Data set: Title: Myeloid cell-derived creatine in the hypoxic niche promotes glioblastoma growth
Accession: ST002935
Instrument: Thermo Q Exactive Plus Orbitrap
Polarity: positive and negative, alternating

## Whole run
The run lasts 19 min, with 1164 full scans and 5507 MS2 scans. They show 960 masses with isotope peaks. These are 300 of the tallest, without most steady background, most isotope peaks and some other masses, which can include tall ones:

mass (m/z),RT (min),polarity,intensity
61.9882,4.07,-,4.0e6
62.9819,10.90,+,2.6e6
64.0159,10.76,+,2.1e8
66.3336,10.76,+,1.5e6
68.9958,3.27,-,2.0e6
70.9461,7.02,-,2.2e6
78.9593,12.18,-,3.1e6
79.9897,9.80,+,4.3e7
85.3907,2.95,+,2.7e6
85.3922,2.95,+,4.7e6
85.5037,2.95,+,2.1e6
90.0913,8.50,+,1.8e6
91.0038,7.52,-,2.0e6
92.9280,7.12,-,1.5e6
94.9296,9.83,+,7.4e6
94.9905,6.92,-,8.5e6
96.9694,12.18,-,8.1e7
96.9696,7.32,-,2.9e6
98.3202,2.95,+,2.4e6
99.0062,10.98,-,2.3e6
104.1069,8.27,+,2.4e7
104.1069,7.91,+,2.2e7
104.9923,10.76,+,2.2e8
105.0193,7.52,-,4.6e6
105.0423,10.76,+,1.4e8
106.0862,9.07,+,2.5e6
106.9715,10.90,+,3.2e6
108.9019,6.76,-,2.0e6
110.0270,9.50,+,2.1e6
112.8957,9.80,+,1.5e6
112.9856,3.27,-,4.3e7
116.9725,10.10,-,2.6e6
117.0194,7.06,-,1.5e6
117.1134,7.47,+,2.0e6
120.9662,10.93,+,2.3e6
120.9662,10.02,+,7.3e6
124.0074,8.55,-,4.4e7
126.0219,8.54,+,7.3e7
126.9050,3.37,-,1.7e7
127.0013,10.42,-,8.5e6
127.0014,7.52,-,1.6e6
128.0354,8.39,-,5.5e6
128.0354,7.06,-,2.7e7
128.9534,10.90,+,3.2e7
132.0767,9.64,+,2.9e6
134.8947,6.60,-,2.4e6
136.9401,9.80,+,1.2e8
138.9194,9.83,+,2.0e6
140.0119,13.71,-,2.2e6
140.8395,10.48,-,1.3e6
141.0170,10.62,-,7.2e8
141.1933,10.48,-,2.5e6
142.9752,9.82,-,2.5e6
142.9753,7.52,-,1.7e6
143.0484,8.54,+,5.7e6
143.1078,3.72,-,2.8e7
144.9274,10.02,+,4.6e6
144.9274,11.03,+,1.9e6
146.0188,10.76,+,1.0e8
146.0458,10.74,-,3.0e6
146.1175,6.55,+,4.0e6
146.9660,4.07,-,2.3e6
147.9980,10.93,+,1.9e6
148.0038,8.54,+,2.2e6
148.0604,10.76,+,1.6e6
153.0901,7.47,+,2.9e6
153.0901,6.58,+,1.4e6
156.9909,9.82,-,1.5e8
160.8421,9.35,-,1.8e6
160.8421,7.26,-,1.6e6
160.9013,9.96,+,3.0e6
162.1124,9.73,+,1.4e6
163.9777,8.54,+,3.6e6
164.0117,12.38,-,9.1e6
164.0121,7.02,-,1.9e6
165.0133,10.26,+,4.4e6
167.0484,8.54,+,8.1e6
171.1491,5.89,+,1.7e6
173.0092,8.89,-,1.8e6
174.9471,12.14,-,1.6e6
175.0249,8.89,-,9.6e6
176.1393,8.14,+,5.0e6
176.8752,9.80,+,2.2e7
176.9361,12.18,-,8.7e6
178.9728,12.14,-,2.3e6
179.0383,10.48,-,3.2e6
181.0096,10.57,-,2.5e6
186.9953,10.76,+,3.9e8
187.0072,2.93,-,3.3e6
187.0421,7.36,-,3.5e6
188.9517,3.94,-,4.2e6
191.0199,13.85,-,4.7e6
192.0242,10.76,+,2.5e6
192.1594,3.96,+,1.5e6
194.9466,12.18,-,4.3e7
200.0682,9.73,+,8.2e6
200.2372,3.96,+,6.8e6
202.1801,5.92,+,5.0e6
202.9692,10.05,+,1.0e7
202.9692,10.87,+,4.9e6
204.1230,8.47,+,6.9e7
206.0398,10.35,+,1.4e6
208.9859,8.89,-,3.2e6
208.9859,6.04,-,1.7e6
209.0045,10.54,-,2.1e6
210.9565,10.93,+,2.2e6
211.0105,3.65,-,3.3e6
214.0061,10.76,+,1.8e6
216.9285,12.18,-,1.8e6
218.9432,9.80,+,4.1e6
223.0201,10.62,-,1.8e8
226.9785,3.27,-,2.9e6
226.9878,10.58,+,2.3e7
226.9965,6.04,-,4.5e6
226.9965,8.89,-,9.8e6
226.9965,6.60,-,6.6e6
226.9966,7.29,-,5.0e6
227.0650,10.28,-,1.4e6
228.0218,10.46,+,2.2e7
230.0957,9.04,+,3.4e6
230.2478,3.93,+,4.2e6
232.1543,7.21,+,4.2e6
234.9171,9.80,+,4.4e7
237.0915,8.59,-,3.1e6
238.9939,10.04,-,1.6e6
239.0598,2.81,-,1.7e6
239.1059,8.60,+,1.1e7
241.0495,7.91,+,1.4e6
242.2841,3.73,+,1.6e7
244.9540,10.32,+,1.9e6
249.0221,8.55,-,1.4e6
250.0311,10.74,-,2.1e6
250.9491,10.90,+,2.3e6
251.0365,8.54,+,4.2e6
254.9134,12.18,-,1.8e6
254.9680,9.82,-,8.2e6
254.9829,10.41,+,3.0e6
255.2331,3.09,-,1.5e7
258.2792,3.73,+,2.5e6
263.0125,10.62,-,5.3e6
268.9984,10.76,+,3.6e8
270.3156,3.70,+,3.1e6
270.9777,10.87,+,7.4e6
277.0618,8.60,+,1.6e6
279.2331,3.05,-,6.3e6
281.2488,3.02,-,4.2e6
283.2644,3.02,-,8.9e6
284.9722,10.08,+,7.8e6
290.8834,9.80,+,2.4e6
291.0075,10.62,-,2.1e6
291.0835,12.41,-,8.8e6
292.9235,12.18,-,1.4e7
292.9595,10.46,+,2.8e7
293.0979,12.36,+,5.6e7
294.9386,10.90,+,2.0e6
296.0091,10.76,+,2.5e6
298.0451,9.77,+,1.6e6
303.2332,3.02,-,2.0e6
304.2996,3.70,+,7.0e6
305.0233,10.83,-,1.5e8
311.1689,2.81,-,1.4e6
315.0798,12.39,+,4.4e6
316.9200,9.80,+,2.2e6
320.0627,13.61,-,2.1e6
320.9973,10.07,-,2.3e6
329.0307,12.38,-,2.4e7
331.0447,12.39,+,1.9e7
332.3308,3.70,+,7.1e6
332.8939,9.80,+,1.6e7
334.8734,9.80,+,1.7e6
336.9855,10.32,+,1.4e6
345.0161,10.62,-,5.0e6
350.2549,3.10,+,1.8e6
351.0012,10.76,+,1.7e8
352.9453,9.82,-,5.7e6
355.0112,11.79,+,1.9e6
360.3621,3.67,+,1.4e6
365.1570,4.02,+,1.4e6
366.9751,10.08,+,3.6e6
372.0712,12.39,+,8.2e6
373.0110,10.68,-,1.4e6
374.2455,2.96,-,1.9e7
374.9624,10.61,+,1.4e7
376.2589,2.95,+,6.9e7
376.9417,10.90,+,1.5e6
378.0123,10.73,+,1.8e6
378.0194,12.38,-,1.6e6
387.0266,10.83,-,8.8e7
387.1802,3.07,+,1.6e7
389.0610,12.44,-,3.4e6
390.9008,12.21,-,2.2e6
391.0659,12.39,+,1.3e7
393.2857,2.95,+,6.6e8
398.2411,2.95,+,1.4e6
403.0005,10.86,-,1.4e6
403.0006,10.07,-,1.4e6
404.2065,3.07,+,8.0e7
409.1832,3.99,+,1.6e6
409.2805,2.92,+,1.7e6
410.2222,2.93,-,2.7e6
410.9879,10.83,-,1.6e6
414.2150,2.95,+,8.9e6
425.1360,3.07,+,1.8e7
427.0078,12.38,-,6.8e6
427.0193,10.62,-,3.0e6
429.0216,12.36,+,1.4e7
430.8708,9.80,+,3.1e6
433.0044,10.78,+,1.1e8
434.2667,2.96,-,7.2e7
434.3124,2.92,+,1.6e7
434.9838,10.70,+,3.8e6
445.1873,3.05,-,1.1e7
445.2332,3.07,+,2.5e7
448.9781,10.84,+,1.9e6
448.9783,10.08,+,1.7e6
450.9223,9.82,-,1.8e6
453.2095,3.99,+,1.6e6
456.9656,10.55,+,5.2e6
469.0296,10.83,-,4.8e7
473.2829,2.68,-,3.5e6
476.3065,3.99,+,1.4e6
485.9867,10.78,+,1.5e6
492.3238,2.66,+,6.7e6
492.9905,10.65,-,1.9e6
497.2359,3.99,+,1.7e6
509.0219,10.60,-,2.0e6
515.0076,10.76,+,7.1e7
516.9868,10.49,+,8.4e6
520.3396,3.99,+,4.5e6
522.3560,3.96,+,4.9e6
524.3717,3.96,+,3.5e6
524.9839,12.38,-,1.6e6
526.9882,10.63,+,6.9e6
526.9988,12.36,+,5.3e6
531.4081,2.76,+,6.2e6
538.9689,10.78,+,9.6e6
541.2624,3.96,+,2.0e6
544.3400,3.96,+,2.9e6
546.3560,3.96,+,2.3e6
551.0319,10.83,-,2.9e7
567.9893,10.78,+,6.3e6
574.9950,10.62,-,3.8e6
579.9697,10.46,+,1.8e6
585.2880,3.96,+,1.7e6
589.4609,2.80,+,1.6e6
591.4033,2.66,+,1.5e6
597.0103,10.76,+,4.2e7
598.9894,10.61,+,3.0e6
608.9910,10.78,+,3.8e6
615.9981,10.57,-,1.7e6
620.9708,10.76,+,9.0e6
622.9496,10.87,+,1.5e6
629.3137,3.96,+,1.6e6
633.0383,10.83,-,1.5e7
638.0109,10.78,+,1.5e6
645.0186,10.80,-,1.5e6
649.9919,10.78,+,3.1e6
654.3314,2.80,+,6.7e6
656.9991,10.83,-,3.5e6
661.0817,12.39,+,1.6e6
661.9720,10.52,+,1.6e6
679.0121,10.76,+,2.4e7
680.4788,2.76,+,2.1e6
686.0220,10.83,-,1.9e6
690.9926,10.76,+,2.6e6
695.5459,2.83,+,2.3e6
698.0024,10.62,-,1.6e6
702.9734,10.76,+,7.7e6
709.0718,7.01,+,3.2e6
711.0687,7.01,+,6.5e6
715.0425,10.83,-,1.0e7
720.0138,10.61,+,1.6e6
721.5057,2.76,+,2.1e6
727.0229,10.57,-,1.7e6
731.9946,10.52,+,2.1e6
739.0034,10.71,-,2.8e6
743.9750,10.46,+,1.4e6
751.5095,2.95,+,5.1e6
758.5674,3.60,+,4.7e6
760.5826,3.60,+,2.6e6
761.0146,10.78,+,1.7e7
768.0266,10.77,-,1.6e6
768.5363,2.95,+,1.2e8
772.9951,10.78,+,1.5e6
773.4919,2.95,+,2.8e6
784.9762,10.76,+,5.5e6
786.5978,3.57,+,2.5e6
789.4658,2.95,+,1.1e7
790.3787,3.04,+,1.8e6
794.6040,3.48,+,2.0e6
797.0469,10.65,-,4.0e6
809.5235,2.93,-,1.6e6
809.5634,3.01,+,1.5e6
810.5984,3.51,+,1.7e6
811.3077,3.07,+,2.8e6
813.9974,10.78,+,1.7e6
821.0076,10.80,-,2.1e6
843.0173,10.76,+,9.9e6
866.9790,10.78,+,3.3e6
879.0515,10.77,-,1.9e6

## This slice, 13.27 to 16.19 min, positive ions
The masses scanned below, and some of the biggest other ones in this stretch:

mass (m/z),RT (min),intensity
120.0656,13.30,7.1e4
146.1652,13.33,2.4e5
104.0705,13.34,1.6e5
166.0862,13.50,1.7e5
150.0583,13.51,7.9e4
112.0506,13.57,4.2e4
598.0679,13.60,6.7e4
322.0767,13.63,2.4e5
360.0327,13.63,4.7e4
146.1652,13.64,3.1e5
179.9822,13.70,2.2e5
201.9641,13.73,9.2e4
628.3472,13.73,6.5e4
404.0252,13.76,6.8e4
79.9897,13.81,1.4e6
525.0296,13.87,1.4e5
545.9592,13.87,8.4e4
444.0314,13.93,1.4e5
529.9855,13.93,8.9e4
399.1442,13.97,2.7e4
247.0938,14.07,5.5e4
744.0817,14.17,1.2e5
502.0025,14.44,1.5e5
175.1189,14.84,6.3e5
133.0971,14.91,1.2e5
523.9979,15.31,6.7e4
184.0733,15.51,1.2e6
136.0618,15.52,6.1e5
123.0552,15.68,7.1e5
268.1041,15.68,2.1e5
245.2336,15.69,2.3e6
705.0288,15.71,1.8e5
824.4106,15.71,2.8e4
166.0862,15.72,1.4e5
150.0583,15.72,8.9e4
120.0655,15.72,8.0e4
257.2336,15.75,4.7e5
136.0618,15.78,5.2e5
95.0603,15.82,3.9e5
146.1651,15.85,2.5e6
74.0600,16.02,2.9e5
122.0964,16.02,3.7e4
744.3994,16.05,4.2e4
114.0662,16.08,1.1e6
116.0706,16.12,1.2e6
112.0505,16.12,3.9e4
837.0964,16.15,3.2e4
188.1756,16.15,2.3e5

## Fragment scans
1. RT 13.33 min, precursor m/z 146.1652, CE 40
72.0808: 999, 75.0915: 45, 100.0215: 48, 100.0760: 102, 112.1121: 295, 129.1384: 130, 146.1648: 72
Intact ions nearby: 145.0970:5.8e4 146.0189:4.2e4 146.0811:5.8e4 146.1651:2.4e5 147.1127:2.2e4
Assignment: Level 2: spermidine | C7H19N3 | [M+H]+ | NCCCCNCCCN.
Annotated peaks: 72.0808 C4H10N+ (piece *CCCCN); 75.0915 C3H11N2+; 129.1384 C7H17N2+; 146.1648 C7H20N3+ precursor

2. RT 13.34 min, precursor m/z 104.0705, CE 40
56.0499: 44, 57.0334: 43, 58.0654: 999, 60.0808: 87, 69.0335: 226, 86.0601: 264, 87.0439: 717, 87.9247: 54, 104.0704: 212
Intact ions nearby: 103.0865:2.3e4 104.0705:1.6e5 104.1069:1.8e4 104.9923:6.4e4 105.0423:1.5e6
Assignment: Ion formula C4H10NO2+; adduct and structure open. Confidence 1.00.
Annotated peaks: 56.0499 C3H6N+; 57.0334 C3H5O+; 58.0654 C3H8N+; 60.0808 C3H10N+; 69.0335 C4H5O+; 86.0601 C4H8NO+; 87.0439 C4H7O2+; 104.0704 C4H10NO2+ precursor

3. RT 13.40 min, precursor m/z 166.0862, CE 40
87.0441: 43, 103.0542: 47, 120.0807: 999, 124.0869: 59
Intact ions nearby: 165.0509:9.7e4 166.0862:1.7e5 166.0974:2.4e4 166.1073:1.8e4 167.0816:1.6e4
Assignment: [M+H]+ of C9H11NO2: Phenylalanine, NC(Cc1ccccc1)C(=O)O. Confidence 0.92. Class: Carboxylic acids and derivatives.
Annotated peaks: 87.0441 C4H7O2+; 103.0542 C8H7+; 120.0807 C8H10N+ phenylalanine immonium
Ranked candidates for C9H11NO2 [M+H]+: Phenylalanine, NC(Cc1ccccc1)C(=O)O 0.92; something else 0.08

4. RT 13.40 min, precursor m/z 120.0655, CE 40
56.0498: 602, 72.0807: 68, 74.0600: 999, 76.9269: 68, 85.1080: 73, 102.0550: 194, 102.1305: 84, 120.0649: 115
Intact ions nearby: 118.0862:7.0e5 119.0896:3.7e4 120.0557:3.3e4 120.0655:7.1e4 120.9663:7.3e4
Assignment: Likely formula C4H9NO3 ([M+H]+, ion C4H10NO3+). Confidence 0.99.
Annotated peaks: 56.0498 C3H6N+; 74.0600 C3H8NO+; 102.0550 C4H8NO2+; 120.0649 C4H10NO3+ precursor
Ranked candidates for C4H9NO3 [M+H]+: threonine, CC(O)C(N)C(=O)O 0.16; something else 0.84

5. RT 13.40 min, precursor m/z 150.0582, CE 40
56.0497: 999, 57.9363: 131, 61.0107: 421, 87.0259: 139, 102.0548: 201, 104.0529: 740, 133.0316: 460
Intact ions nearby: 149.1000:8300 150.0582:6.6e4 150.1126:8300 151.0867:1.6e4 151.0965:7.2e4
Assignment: Methionine, C5H11NO2S, [M+H]+, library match (level 2). SMILES CSCCC(N)C(=O)O.
Annotated peaks: 56.0497 C3H6N+; 61.0107 C2H5S+; 87.0259 C4H7S+; 102.0548 C4H8NO2+; 104.0529 C4H10NS+; 133.0316 C5H9O2S+

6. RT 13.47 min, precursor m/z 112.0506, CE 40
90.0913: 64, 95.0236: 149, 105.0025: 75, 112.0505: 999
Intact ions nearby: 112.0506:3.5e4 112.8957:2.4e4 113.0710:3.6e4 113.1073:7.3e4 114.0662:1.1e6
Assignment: Likely formula C4H5N3O ([M+H]+, ion C4H6N3O+). Confidence 0.90.
Annotated peaks: 95.0236 C4H3N2O+; 112.0505 C4H6N3O+ precursor
Ranked candidates for C4H5N3O [M+H]+: Cytosine, N=c1ccnc(O)[nH]1 0.30; something else 0.70

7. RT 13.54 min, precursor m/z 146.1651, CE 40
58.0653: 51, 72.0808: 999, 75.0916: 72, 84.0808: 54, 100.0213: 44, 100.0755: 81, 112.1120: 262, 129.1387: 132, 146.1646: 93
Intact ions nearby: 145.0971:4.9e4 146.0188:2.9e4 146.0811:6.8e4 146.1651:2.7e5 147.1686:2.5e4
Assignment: [M+H]+ of spermidine (C7H19N3); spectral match. NCCCCNCCCN.
Annotated peaks: 58.0653 C3H8N+; 72.0808 C4H10N+ (piece *CCCCN); 75.0916 C3H11N2+; 129.1387 C7H17N2+; 146.1646 C7H20N3+ precursor

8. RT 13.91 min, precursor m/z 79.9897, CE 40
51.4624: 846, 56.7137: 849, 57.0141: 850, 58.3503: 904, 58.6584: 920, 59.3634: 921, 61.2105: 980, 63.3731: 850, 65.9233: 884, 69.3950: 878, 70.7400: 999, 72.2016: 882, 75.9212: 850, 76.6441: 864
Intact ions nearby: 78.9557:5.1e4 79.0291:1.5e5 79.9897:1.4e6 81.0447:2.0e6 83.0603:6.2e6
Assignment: Reads as inorganic or metal-containing ion. Confidence 0.65.

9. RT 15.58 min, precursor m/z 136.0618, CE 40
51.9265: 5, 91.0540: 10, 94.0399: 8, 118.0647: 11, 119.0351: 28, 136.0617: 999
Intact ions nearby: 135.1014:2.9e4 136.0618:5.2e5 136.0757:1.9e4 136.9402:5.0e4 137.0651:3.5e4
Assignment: Ion formula C5H6N5+; adduct and structure open. May be an in-source fragment. Confidence 1.00.
Annotated peaks: 94.0399 C4H4N3+; 119.0351 C5H3N4+; 136.0617 C5H6N5+ precursor

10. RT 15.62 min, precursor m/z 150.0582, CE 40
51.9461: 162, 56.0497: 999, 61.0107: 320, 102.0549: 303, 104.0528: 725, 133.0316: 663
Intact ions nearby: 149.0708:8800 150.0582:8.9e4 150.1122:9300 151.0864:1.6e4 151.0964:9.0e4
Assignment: Putatively Methionine (C5H11NO2S, [M+H]+): C(=O)(O)C(N)CCSC.
Annotated peaks: 56.0497 C3H6N+; 61.0107 C2H5S+; 102.0549 C4H8NO2+; 104.0528 C4H10NS+; 133.0316 C5H9O2S+

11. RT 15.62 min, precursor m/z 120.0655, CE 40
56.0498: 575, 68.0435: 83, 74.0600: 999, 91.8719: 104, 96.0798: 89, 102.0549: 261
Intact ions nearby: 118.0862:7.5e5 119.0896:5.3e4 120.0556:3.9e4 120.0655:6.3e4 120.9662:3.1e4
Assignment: Likely formula C4H9NO3 ([M+H]+, ion C4H10NO3+). Confidence 0.99.
Annotated peaks: 56.0498 C3H6N+; 74.0600 C3H8NO+; 102.0549 C4H8NO2+
Ranked candidates for C4H9NO3 [M+H]+: threonine, CC(O)C(N)C(=O)O 0.16; something else 0.84

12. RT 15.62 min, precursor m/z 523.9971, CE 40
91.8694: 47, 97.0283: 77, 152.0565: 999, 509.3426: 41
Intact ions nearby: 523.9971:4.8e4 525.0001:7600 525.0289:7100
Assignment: Ion formula C10H17N5O14P3+; adduct and structure open. Confidence 1.00.
Annotated peaks: 97.0283 C5H5O2+; 152.0565 C5H6N5O+
Ranked candidates for C10H16N5O14P3 [M+H]+: Guanosine triphosphate, Nc1nc2c(ncn2C2OC(COP(=O)(O)OP(=O)(O)OP(=O)(O)O)C(O)C2O)c(=O)[nH]1 0.16; N=c1nc(O)c2ncn(C3OC(COP(=O)(O)OP(=O)(O)O)C(OP(=O)(O)O)C3O)c2[nH]1 0.07; something else 0.77

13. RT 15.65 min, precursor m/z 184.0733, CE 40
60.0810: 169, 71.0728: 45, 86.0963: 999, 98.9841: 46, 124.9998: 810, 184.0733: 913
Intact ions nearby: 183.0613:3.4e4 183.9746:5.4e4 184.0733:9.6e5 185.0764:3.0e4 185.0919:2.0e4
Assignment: Ion formula C5H15NO4P+; adduct and structure open. Confidence 1.00.
Annotated peaks: 60.0810 C3H10N+; 86.0963 C5H12N+; 98.9841 H4O4P+; 124.9998 C2H6O4P+; 184.0733 C5H15NO4P+ precursor

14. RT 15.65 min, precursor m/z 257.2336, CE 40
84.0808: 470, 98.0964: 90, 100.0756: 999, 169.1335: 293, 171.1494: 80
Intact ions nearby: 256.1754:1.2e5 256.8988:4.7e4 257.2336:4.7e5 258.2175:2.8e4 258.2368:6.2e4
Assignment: Likely formula C13H28N4O ([M+H]+, ion C13H29N4O+). Confidence 0.74.
Annotated peaks: 84.0808 C5H10N+; 98.0964 C6H12N+; 100.0756 C5H10NO+; 169.1335 C9H17N2O+; 171.1494 C9H19N2O+

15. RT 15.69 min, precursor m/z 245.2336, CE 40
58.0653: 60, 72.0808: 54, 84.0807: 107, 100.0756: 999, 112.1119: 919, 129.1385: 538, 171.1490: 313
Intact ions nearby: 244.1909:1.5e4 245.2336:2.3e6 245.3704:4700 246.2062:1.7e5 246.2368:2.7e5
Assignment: N1-acetylspermine, C12H28N4O, [M+H]+, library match (level 2). SMILES CC(=O)NCCCNCCCCNCCCN.
Annotated peaks: 58.0653 C3H8N+; 84.0807 C5H10N+; 100.0756 C5H10NO+ (piece *CCCNC(C)=O); 112.1119 C7H14N+; 129.1385 C7H17N2+ (piece *CCCCNCCCN); 171.1490 C9H19N2O+ (piece *CCCCNCCCNC(C)=O)

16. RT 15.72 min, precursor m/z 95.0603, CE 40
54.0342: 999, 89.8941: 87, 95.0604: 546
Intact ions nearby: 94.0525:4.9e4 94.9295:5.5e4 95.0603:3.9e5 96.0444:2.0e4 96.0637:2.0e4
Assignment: Ion formula C5H7N2+; adduct and structure open. Another ion of the same compound would help confirm this. Confidence 0.95.
Annotated peaks: 54.0342 C3H4N+; 95.0604 C5H7N2+ precursor

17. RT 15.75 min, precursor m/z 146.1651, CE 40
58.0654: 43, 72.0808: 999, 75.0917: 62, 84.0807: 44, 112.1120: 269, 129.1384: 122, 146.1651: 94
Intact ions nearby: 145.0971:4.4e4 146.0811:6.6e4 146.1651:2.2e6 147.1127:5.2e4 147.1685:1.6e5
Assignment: [M+H]+, C7H19N3, NCCCCNCCCN, spermidine [level 2].
Annotated peaks: 58.0654 C3H8N+; 72.0808 C4H10N+ (piece *CCCCN); 75.0917 C3H11N2+; 129.1384 C7H17N2+; 146.1651 C7H20N3+ precursor

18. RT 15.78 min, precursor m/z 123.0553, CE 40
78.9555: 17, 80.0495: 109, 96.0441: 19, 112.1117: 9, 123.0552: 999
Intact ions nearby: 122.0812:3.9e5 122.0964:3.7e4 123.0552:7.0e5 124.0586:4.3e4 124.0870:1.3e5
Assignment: Likely formula C6H6N2O ([M+H]+, ion C6H7N2O+). Confidence 0.96.
Annotated peaks: 80.0495 C5H6N+; 96.0441 C5H6NO+; 123.0552 C6H7N2O+ precursor
Ranked candidates for C6H6N2O [M+H]+: Nicotinamide, NC(=O)c1cccnc1 0.48; Isonicotinamide, NC(=O)c1ccncc1 0.28; something else 0.24

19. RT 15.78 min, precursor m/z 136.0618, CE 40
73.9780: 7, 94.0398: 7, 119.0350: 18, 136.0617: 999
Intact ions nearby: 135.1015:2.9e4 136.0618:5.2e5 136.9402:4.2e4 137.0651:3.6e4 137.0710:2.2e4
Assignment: Ion formula C5H6N5+; adduct and structure open. Confidence 1.00.
Annotated peaks: 94.0398 C4H4N3+; 119.0350 C5H3N4+; 136.0617 C5H6N5+ precursor

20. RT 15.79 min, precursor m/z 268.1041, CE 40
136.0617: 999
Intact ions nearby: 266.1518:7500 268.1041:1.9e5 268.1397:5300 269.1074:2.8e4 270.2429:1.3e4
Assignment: Ion formula C10H14N5O4+; adduct and structure open. Confidence 0.94.
Annotated peaks: 136.0617 C5H6N5+
Ranked candidates for C10H13N5O4 [M+H]+: 2-(hydroxymethyl)-5-(2-imino-1H-purin-9-yl)oxolane-3,4-diol, N=c1nc2c(c[nH]1)ncn2C1OC(CO)C(O)C1O 0.14; Adenosine, Nc1ncnc2c1ncn2C1OC(CO)C(O)C1O 0.09; 2-(6-aminopurin-9-yl)oxane-3,4,5-triol, Nc1ncnc2c1ncn2C1OCC(O)C(O)C1O 0.05; Nc1nncc2c1ncn2C1OC(CO)C(O)C1O 0.04; something else 0.68

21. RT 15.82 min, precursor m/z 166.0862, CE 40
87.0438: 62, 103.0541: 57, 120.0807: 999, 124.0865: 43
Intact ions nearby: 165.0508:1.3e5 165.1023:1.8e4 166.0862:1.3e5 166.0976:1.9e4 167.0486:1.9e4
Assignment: [M+H]+ of C9H11NO2: Phenylalanine, NC(Cc1ccccc1)C(=O)O. Confidence 0.93.
Annotated peaks: 87.0438 C4H7O2+; 103.0541 C8H7+; 120.0807 C8H10N+ phenylalanine immonium
Ranked candidates for C9H11NO2 [M+H]+: Phenylalanine, NC(Cc1ccccc1)C(=O)O 0.93; something else 0.07

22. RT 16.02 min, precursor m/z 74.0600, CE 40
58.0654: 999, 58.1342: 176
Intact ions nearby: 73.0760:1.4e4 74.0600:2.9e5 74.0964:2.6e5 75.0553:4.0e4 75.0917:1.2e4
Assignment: Ion formula C3H8NO+; adduct and structure open. This scan alone may not settle the call.

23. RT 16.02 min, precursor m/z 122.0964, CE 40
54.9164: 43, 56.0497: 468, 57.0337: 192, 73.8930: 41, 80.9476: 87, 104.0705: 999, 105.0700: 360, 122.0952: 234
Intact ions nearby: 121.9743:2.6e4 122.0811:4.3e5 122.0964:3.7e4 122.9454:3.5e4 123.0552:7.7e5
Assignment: Ion formula C8H12N+; adduct and structure open. The spectrum may be mixed.

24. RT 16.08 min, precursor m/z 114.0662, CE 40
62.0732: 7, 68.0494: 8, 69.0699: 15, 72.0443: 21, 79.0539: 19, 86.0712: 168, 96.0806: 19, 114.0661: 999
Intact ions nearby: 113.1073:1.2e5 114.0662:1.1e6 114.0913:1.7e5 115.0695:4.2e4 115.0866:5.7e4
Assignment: [M+H]+ of C4H7N3O; a weak lead is Creatinine, CN1CC(=O)NC1=N or something close to it. Confidence 0.53.
Annotated peaks: 72.0443 C3H6NO+; 86.0712 C3H8N3+; 114.0661 C4H8N3O+ precursor
Ranked candidates: Creatinine, CN1CC(=O)NC1=N as [M+H]+ 0.37; Creatine, CN(CC(=O)O)C(=N)N as [M+H-H2O]+ 0.07; something else 0.56

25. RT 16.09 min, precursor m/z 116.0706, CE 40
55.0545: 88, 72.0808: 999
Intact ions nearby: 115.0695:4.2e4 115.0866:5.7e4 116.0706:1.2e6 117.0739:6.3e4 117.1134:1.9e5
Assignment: Ion formula C5H10NO2+; adduct and structure open. Confidence 1.00.
Annotated peaks: 55.0545 C4H7+; 72.0808 C4H10N+

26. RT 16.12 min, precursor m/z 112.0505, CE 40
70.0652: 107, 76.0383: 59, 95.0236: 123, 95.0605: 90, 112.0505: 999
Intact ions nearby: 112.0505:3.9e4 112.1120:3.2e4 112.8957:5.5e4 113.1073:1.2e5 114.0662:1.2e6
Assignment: Likely formula C4H5N3O ([M+H]+, ion C4H6N3O+). The spectrum may be mixed.

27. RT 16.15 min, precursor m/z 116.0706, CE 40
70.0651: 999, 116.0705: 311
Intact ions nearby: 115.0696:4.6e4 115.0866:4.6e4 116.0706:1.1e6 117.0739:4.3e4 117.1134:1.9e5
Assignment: [M+H]+ of C5H9NO2; probably Proline, O=C(O)C1CCCN1 or a near isomer. Confidence 0.84.
Annotated peaks: 70.0651 C4H8N+; 116.0705 C5H10NO2+ precursor
Ranked candidates for C5H9NO2 [M+H]+: Proline, O=C(O)C1CCCN1 0.49; something else 0.51

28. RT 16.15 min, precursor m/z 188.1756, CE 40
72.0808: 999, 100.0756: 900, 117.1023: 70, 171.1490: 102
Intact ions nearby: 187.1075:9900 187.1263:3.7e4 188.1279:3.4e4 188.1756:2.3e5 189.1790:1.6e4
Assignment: [M+H]+ of C9H21N3O; probably N1-Acetylspermidine, CC(=O)NCCCNCCCCN or a near isomer. Confidence 0.71. Class: Carboximidic acids and derivatives.
Annotated peaks: 72.0808 C4H10N+; 100.0756 C5H10NO+; 117.1023 C5H13N2O+; 171.1490 C9H19N2O+
Ranked candidates for C9H21N3O [M+H]+: N1-Acetylspermidine, CC(=O)NCCCNCCCCN 0.35; something else 0.65

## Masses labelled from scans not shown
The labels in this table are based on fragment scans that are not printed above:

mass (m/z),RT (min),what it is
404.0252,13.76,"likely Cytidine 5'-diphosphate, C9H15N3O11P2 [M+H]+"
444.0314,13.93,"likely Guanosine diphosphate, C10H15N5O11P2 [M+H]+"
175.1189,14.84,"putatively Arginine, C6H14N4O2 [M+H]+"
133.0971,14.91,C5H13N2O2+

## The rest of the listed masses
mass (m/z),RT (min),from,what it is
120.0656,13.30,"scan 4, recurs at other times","probably C4H9NO3 [M+H]+ (perhaps background, or a peak's tail)"
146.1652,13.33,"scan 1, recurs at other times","putatively spermidine, C7H19N3 [M+H]+ (perhaps background, or a peak's tail)"
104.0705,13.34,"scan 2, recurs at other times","C4H10NO2+ (perhaps background, or a peak's tail)"
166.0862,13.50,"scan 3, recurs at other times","Phenylalanine, C9H11NO2 [M+H]+ (perhaps background, or a peak's tail)"
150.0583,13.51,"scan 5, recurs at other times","putatively Methionine, C5H11NO2S [M+H]+ (perhaps background, or a peak's tail)"
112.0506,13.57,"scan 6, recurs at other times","probably C4H5N3O [M+H]+ (perhaps background, or a peak's tail)"
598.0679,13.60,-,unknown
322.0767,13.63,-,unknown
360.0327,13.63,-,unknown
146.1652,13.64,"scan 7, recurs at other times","putatively spermidine, C7H19N3 [M+H]+ (perhaps background, or a peak's tail)"
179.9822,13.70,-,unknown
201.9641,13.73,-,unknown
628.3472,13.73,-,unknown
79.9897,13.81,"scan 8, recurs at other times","probably an inorganic or metal-containing ion (perhaps background, or a peak's tail)"
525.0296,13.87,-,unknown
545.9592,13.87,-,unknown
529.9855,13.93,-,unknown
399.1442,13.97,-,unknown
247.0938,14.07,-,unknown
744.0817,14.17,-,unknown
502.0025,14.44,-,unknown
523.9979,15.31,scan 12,C10H17N5O14P3+
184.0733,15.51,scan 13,C5H15NO4P+
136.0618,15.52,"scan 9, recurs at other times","C5H6N5+ (perhaps background, or a peak's tail)"
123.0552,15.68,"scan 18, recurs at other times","probably C6H6N2O [M+H]+ (perhaps background, or a peak's tail)"
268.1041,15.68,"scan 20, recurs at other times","C10H14N5O4+ (perhaps background, or a peak's tail)"
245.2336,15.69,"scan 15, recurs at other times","putatively N1-acetylspermine, C12H28N4O [M+H]+ (perhaps background, or a peak's tail)"
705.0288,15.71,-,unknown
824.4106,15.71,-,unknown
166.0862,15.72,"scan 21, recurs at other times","Phenylalanine, C9H11NO2 [M+H]+ (perhaps background, or a peak's tail)"
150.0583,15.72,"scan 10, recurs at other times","putatively Methionine, C5H11NO2S [M+H]+ (perhaps background, or a peak's tail)"
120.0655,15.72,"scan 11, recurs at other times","probably C4H9NO3 [M+H]+ (perhaps background, or a peak's tail)"
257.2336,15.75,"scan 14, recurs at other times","probably C13H28N4O [M+H]+ (perhaps background, or a peak's tail)"
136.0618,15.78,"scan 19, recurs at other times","C5H6N5+ (perhaps background, or a peak's tail)"
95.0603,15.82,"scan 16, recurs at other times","probably C5H7N2+ (perhaps background, or a peak's tail)"
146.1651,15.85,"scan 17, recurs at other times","putatively spermidine, C7H19N3 [M+H]+ (perhaps background, or a peak's tail)"
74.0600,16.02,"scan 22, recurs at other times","probably C3H8NO+ (perhaps background, or a peak's tail)"
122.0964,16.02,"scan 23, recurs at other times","probably C8H12N+ (the spectrum may be mixed) (perhaps background, or a peak's tail)"
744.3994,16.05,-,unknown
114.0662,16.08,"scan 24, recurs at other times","tentatively Creatinine or an isomer, C4H7N3O [M+H]+ (perhaps background, or a peak's tail)"
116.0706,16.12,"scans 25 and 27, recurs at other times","likely Proline or an isomer, C5H9NO2 [M+H]+ (perhaps background, or a peak's tail)"
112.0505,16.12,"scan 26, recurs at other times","probably C4H5N3O [M+H]+ (the spectrum may be mixed) (perhaps background, or a peak's tail)"
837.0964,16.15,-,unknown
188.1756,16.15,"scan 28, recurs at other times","likely N1-Acetylspermidine or an isomer, C9H21N3O [M+H]+ (perhaps background, or a peak's tail)"